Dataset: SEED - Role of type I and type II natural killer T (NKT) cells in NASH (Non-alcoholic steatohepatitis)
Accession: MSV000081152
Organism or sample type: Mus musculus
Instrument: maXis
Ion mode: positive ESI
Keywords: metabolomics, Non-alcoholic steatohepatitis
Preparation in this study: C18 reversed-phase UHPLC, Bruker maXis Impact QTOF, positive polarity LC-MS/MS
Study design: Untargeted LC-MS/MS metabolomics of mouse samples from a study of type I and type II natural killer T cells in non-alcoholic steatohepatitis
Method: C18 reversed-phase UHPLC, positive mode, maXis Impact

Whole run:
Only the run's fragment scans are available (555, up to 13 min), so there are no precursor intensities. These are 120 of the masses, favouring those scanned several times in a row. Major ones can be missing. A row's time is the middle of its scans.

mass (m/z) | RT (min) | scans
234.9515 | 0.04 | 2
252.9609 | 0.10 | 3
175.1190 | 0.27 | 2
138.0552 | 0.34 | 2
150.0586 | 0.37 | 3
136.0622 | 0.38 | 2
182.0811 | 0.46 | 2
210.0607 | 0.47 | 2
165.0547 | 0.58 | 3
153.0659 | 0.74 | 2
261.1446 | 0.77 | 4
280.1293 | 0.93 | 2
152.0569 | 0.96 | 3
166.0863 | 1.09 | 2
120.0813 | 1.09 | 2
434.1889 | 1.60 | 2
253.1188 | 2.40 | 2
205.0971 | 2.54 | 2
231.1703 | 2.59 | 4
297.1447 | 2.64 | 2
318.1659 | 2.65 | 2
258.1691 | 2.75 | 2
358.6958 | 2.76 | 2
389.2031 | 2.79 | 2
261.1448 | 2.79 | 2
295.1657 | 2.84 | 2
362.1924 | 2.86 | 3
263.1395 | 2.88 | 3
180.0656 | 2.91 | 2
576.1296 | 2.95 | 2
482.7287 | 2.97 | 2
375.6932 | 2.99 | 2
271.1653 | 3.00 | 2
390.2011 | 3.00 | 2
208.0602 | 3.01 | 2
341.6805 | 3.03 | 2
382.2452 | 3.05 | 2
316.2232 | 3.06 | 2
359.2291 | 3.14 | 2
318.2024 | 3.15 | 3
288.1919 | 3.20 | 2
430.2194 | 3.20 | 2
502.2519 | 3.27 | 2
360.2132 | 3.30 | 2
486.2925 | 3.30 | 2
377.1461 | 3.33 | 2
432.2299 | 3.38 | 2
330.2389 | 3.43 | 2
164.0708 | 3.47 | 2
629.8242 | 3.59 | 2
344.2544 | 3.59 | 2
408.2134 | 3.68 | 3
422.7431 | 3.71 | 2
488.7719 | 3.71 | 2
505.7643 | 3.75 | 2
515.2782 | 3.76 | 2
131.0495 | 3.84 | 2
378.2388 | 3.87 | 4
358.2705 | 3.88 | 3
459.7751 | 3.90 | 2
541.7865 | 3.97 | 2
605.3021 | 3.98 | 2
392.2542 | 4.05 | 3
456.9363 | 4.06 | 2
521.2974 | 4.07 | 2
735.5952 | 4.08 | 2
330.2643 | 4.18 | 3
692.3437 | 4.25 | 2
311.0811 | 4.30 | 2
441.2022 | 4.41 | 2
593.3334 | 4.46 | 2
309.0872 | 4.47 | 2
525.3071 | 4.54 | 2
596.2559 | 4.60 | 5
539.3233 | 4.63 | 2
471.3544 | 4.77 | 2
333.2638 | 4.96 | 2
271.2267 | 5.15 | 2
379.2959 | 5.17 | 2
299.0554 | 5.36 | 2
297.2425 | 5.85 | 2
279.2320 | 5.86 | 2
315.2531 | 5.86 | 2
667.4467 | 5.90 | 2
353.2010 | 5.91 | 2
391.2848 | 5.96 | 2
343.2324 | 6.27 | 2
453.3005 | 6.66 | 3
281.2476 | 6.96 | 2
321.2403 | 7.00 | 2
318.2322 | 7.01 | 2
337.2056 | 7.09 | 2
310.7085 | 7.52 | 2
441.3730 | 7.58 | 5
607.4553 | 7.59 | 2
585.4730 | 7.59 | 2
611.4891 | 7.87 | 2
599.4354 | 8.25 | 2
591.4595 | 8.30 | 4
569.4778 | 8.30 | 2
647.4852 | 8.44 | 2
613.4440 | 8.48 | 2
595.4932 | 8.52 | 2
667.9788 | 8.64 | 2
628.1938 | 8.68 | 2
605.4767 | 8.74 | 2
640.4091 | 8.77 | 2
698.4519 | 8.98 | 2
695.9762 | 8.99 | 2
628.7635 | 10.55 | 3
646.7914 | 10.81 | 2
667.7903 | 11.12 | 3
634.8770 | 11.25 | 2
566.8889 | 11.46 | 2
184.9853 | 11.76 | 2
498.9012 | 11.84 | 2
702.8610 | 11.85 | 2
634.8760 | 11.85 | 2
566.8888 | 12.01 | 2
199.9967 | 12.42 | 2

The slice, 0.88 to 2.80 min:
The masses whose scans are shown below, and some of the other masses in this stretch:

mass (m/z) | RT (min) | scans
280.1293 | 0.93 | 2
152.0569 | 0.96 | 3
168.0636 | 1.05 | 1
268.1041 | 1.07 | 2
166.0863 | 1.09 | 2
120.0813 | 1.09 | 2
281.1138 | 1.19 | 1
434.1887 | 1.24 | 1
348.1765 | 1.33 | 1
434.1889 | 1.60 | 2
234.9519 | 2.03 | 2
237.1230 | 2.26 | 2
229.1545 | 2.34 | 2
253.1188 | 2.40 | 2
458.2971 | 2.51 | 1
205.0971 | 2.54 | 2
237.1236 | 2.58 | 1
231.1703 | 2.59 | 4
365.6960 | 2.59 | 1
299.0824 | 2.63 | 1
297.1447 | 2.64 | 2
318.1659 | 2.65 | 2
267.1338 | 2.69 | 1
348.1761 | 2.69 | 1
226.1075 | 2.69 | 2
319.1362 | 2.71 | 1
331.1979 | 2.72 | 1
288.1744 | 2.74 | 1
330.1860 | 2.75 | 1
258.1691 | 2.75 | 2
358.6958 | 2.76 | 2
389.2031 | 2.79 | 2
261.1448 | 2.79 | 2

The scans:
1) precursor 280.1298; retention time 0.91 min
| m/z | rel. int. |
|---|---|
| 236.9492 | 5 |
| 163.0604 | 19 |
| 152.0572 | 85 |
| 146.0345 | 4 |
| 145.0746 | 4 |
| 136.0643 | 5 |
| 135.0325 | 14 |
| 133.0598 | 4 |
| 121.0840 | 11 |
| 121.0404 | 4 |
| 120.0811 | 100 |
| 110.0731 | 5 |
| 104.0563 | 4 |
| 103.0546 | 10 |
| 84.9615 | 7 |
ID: [M+H]+ of C13H17N3O4; a weak lead is Phe-Asn, NC(=O)CC(NC(=O)C(N)Cc1ccccc1)C(=O)O or something close to it.
Assigned peaks:
  m/z 146.0345 C7H4N3O+
  m/z 135.0325 C7H5NO2+•
  m/z 121.0404 C6H5N2O+
  m/z 120.0811 C8H10N+
  m/z 103.0546 C8H7+

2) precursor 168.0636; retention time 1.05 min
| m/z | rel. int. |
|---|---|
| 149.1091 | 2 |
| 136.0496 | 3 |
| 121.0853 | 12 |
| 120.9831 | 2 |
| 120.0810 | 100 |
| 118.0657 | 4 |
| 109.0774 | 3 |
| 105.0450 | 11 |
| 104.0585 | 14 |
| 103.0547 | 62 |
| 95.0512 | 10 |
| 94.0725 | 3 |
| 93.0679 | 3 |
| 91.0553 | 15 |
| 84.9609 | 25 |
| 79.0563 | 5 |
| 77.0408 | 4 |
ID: Unknown.

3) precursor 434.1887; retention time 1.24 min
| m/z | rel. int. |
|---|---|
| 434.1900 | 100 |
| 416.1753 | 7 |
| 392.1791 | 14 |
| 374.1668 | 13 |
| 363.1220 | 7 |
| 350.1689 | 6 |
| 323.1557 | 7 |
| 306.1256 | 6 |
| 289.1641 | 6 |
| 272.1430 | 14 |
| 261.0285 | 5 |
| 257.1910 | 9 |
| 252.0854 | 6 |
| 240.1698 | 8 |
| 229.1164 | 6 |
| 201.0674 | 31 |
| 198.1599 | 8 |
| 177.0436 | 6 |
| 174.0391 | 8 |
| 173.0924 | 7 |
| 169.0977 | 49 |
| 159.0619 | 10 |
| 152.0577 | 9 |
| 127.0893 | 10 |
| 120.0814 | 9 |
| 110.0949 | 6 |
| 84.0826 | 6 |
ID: C17H32N5O4S2+; most likely C17H31N5O4S2 as [M+H]+. No structure assigned. A better scan would help confirm this.
Assigned peaks:
  m/z 434.1900 C17H32N5O4S2+ precursor
  m/z 392.1791 C15H30N5O3S2+ (loss of C2H2O)
  m/z 350.1689 C13H28N5O2S2+ (loss of C4H4O2)
  m/z 323.1557 C15H23N4O2S+
  m/z 272.1430 C12H22N3O2S+
  m/z 201.0674 C11H9N2O2+
  m/z 198.1599 C10H20N3O+
  m/z 177.0436 C4H9N4O2S+
  m/z 174.0391 C4H6N4O4+•
  m/z 173.0924 C7H13N2O3+
  m/z 169.0977 C8H13N2O2+
  m/z 120.0814 C8H10N+

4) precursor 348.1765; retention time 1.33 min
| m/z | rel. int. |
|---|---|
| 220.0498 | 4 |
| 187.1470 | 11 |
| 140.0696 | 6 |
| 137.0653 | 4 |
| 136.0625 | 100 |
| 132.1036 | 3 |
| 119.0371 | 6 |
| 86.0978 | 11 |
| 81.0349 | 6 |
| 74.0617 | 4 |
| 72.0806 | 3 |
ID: Best ion formula, uncertain: C14H26N3O7+. The call may need more than this one scan.

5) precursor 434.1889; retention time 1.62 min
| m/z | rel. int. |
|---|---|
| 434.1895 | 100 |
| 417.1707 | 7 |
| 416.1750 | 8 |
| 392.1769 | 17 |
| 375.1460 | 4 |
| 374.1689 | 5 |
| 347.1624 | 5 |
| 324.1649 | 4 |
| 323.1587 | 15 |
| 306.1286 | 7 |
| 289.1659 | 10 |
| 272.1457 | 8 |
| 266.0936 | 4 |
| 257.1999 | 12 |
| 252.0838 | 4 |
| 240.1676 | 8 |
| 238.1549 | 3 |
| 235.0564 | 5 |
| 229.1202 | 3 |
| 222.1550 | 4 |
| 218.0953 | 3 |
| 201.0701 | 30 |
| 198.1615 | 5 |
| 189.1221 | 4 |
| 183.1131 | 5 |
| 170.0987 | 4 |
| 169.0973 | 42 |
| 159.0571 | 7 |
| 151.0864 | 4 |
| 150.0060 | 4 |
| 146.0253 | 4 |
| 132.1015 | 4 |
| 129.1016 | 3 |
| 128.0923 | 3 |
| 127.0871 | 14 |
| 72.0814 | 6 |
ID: C17H32N5O4S2+; most likely C17H31N5O4S2 as [M+H]+. No structure assigned. Likely class: Carboxylic acids and derivatives.
Assigned peaks:
  m/z 434.1895 C17H32N5O4S2+ precursor
  m/z 374.1689 C15H28N5O2S2+ (loss of C2H4O2)
  m/z 347.1624 C13H25N5O4S+•
  m/z 323.1587 C12H27N4O2S2+
  m/z 306.1286 C15H20N3O2S+
  m/z 266.0936 C7H16N5O4S+
  m/z 252.0838 C8H18N3O2S2+
  m/z 240.1676 C7H22N5O4+
  m/z 238.1549 C12H20N3O2+
  m/z 198.1615 C10H20N3O+
  m/z 183.1131 C9H15N2O2+
  m/z 169.0973 C8H13N2O2+
  m/z 151.0864 C8H11N2O+
  m/z 132.1015 C6H14NO2+
  m/z 127.0871 C6H11N2O+
  m/z 72.0814 C4H10N+

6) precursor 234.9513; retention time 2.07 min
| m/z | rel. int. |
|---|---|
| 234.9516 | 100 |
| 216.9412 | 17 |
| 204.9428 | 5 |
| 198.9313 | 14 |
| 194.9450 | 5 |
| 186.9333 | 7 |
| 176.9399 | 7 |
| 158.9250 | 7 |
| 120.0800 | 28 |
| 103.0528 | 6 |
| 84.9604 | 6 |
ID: Reads as inorganic or metal-containing ion.

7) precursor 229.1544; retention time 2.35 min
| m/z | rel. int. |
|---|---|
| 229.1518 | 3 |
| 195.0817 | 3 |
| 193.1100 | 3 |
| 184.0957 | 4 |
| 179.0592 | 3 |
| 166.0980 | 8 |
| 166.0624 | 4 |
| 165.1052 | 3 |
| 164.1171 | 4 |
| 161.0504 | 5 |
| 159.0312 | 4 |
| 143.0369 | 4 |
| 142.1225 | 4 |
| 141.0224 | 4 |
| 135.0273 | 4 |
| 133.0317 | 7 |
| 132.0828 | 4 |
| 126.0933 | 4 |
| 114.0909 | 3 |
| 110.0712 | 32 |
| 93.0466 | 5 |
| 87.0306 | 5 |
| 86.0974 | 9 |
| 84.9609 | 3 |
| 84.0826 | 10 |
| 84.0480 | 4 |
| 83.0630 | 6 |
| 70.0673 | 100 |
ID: C11H21N2O3+; most likely C11H20N2O3 as [M+H]+. No structure assigned. Some main peaks are unassigned, so the spectrum may be mixed.

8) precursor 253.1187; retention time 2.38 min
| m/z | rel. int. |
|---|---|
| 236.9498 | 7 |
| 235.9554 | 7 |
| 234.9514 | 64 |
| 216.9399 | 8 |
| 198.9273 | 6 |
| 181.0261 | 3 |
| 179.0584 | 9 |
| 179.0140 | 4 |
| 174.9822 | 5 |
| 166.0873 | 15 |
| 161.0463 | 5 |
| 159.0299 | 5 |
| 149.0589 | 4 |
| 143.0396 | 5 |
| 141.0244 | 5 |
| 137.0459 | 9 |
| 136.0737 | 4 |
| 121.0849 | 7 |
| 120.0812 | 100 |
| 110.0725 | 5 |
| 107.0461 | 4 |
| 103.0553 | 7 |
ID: [M+H]+ of C12H16N2O4; a weak lead is Ser-phe, NC(CO)C(=O)NC(Cc1ccccc1)C(=O)O or something close to it.
Structure candidates for C12H16N2O4 [M+H]+, most likely first:
  Ser-phe, NC(CO)C(=O)NC(Cc1ccccc1)C(=O)O (0.34)
  other (0.66)
Assigned peaks:
  m/z 166.0873 C9H12NO2+ (loss of C3H5NO2)
  m/z 120.0812 C8H10N+
  m/z 107.0461 C2H7N2O3+
  m/z 103.0553 C8H7+

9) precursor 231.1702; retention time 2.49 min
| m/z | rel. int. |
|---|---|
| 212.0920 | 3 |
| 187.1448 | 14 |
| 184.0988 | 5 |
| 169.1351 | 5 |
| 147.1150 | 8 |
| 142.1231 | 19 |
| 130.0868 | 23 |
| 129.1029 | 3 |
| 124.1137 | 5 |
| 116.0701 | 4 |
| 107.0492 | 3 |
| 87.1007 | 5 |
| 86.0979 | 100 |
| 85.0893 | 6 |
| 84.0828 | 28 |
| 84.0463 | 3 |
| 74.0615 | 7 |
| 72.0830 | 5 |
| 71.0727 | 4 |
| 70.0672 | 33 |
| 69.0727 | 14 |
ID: The ion is C11H23N2O3+. A better scan would help confirm this.

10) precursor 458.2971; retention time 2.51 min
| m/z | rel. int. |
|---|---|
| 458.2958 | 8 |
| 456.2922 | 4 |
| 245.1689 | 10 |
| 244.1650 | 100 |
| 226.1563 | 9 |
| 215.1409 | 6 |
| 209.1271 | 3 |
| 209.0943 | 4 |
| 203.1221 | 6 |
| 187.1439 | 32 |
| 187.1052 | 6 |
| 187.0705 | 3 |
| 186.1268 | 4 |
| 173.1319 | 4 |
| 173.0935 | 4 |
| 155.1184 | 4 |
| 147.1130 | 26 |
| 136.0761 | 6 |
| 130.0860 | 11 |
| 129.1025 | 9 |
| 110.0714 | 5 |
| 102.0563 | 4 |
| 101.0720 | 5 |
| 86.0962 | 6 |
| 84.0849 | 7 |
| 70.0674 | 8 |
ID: Fragments with one fitting formula: 147.1130 C6H15N2O2+, 136.0761 C8H10NO+, 129.1025 C6H13N2O+, 86.0962 C5H12N+.

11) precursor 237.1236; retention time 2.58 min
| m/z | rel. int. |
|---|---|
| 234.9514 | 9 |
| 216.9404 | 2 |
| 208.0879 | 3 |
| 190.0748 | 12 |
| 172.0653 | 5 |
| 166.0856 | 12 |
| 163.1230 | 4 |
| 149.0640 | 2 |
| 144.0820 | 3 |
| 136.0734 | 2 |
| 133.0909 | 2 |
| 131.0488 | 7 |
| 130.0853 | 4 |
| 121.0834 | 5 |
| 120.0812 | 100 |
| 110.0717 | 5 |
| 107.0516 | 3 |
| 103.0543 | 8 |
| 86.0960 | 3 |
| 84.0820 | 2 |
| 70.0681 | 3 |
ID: C12H17N2O3+; most likely C12H16N2O3 as [M+H]+. No structure assigned. A better scan would help confirm this.
Structure candidates for C12H16N2O3 [M+H]+, most likely first:
  Ala-phe, CC(N)C(=O)NC(Cc1ccccc1)C(=O)O (0.10)
  other (0.90)
Assigned peaks:
  m/z 190.0748 C10H10N2O2+•
  m/z 163.1230 C10H15N2+ (loss of C2H2O3)
  m/z 131.0488 C9H7O+
  m/z 120.0812 C8H10N+
  m/z 103.0543 C8H7+

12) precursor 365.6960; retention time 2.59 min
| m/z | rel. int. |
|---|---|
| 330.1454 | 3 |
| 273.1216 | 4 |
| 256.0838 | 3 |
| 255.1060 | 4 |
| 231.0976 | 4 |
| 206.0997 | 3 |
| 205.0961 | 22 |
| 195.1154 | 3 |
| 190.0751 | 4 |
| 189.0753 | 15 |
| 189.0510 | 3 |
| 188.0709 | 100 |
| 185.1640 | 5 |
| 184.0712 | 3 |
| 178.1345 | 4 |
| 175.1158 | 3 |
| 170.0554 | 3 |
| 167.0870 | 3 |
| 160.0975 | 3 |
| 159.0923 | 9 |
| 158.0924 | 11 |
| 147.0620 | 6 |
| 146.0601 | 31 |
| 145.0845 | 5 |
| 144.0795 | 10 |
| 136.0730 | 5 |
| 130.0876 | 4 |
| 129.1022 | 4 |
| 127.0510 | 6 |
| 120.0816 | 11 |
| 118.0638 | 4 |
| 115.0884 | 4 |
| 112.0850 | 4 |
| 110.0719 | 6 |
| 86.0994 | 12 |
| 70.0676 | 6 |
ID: Fragments with one fitting formula: 159.0923 C10H11N2+, 158.0924 C6H12N3O2+, 127.0510 C5H7N2O2+, 120.0816 C8H10N+, 110.0719 C5H8N3+.

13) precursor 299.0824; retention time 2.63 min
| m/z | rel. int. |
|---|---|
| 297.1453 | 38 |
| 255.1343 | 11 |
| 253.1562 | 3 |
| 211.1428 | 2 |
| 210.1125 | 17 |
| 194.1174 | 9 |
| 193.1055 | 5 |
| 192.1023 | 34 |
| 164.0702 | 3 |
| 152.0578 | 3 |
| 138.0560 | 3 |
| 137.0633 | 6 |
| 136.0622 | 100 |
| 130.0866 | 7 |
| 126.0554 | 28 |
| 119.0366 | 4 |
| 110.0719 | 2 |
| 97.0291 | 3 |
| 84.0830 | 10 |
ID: Best ion formula, uncertain: C11H15N4O4S+. The call may need more than this one scan.

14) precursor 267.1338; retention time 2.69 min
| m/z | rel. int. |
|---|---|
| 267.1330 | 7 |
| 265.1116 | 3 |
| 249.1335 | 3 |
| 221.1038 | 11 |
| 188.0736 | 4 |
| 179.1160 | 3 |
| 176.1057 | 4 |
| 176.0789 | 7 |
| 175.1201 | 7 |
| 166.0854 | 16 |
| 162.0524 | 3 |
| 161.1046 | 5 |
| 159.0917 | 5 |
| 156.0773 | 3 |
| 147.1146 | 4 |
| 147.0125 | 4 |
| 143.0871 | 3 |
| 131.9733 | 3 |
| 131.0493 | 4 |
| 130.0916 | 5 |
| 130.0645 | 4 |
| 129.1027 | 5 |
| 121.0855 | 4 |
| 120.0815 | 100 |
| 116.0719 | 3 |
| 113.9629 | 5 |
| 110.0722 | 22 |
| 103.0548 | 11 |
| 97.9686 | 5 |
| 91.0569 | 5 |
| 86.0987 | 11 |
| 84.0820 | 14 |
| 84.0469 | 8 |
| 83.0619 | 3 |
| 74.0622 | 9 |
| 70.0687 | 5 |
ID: [M+H]+ of C13H18N2O4; a weak lead is H-Thr-Phe-OH, CC(O)C(N)C(=O)NC(Cc1ccccc1)C(=O)O or something close to it.
Structure candidates for C13H18N2O4 [M+H]+, most likely first:
  H-Thr-Phe-OH, CC(O)C(N)C(=O)NC(Cc1ccccc1)C(=O)O (0.21)
  other (0.79)
Assigned peaks:
  m/z 267.1330 C13H19N2O4+ precursor
  m/z 159.0917 C10H11N2+
  m/z 129.1027 C6H13N2O+
  m/z 120.0815 C8H10N+
  m/z 103.0548 C8H7+
  m/z 84.0820 C5H10N+

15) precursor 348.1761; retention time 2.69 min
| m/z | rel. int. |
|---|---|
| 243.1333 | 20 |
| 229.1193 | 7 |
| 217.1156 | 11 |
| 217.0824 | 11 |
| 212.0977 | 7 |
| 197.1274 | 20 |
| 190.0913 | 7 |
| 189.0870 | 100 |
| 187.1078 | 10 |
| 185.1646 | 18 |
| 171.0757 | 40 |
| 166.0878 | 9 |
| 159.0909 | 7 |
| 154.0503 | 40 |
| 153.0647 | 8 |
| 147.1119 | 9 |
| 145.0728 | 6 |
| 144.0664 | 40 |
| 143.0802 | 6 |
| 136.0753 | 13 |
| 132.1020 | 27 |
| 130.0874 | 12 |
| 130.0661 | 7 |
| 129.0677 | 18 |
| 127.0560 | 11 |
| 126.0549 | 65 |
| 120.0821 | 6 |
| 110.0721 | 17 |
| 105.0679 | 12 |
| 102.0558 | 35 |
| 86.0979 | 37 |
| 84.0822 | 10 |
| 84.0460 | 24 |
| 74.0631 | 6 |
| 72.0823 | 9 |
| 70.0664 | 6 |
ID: C14H26N3O7+; most likely C14H25N3O7 as [M+H]+. No structure assigned.
Structure candidates for C14H25N3O7 [M+H]+, most likely first:
  Ser-Glu-Leu, CC(C)CC(NC(=O)C(CCC(=O)O)NC(=O)C(N)CO)C(=O)O (0.12)
  Ser-Glu-Ile, CCC(C)C(NC(=O)C(CCC(=O)O)NC(=O)C(N)CO)C(=O)O (0.10)
  other (0.78)
Assigned peaks:
  m/z 229.1193 C10H17N2O4+
  m/z 217.0824 C8H13N2O5+
  m/z 189.0870 C7H13N2O4+
  m/z 187.1078 C8H15N2O3+
  m/z 185.1646 C10H21N2O+
  m/z 166.0878 C9H12NO2+
  m/z 154.0503 C7H8NO3+
  m/z 144.0664 C6H10NO3+
  m/z 136.0753 C8H10NO+
  m/z 132.1020 C6H14NO2+
  m/z 130.0874 C6H12NO2+
  m/z 130.0661 C9H8N+
  m/z 126.0549 C6H8NO2+
  m/z 120.0821 C8H10N+
  m/z 110.0721 C5H8N3+
  m/z 102.0558 C4H8NO2+

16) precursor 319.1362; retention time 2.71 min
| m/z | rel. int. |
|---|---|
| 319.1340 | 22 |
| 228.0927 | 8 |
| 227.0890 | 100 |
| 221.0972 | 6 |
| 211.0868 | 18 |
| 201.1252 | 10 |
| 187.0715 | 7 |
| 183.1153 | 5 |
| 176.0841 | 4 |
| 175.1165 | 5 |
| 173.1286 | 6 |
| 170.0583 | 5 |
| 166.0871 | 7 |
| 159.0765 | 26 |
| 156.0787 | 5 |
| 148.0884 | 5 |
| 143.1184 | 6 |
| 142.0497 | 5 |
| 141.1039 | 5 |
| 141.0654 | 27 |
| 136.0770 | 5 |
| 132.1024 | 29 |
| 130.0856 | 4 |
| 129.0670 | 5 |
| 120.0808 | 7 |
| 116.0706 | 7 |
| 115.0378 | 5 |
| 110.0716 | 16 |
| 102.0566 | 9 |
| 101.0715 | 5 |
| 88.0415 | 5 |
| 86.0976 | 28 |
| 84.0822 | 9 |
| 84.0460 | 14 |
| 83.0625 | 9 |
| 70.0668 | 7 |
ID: Fragments with one fitting formula: 159.0765 C6H11N2O3+, 143.1184 C7H15N2O+, 132.1024 C6H14NO2+, 120.0808 C8H10N+, 116.0706 C5H10NO2+, 110.0716 C5H8N3+. Often a marker: 110.0716 (histidine immonium); isomers are possible.

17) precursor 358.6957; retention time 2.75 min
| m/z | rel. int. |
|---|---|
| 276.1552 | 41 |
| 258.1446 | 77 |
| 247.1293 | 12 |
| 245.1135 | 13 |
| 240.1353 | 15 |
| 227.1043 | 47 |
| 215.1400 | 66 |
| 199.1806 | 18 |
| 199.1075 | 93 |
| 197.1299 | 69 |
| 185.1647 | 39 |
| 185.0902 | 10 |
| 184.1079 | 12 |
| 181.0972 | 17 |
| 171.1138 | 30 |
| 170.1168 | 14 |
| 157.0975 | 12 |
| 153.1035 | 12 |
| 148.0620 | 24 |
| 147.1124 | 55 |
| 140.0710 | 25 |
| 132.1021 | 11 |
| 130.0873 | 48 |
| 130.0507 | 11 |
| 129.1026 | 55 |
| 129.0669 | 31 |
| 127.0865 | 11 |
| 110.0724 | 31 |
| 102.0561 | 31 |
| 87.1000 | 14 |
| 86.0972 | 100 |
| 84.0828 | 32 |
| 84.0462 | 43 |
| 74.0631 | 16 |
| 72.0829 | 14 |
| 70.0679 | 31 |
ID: Fragments with one fitting formula: 157.0975 C7H13N2O2+, 148.0620 C6H6N5+, 140.0710 C7H10NO2+, 132.1021 C6H14NO2+, 130.0873 C6H12NO2+, 130.0507 C5H8NO3+, 129.1026 C6H13N2O+, 86.0972 C5H12N+. Often a marker: 86.0972 (leucine or isoleucine immonium); isomers are possible.

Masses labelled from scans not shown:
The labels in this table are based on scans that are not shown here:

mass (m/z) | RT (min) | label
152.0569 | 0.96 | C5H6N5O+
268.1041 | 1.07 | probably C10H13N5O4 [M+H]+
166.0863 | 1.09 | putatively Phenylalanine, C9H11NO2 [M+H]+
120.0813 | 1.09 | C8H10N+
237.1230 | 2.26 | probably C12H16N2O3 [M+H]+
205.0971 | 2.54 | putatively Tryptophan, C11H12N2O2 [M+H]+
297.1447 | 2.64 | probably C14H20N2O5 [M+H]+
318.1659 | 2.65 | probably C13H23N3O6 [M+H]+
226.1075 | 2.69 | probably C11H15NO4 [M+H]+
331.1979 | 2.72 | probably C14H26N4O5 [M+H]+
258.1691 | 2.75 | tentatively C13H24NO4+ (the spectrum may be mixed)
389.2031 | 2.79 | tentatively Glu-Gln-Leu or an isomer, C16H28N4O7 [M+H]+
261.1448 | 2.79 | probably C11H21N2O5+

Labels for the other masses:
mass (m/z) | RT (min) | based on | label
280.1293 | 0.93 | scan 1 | tentatively Phe-Asn or an isomer, C13H17N3O4 [M+H]+
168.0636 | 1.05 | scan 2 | unassigned
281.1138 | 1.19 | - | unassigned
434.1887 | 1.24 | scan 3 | probably C17H31N5O4S2 [M+H]+
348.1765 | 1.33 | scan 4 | tentatively C14H26N3O7+
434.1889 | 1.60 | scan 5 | probably C17H31N5O4S2 [M+H]+
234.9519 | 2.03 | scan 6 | probably an inorganic or metal-containing ion
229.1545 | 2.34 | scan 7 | probably C11H20N2O3 [M+H]+ (the spectrum may be mixed)
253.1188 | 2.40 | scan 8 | tentatively Ser-phe or an isomer, C12H16N2O4 [M+H]+
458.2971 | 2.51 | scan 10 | unassigned
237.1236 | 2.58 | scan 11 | probably C12H16N2O3 [M+H]+
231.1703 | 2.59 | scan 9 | probably C11H23N2O3+
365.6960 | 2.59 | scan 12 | unassigned
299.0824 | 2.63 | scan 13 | tentatively C11H15N4O4S+
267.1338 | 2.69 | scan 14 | tentatively H-Thr-Phe-OH or an isomer, C13H18N2O4 [M+H]+
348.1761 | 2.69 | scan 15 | probably C14H25N3O7 [M+H]+
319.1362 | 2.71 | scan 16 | unassigned
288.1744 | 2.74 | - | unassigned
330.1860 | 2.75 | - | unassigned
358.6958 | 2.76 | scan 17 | unassigned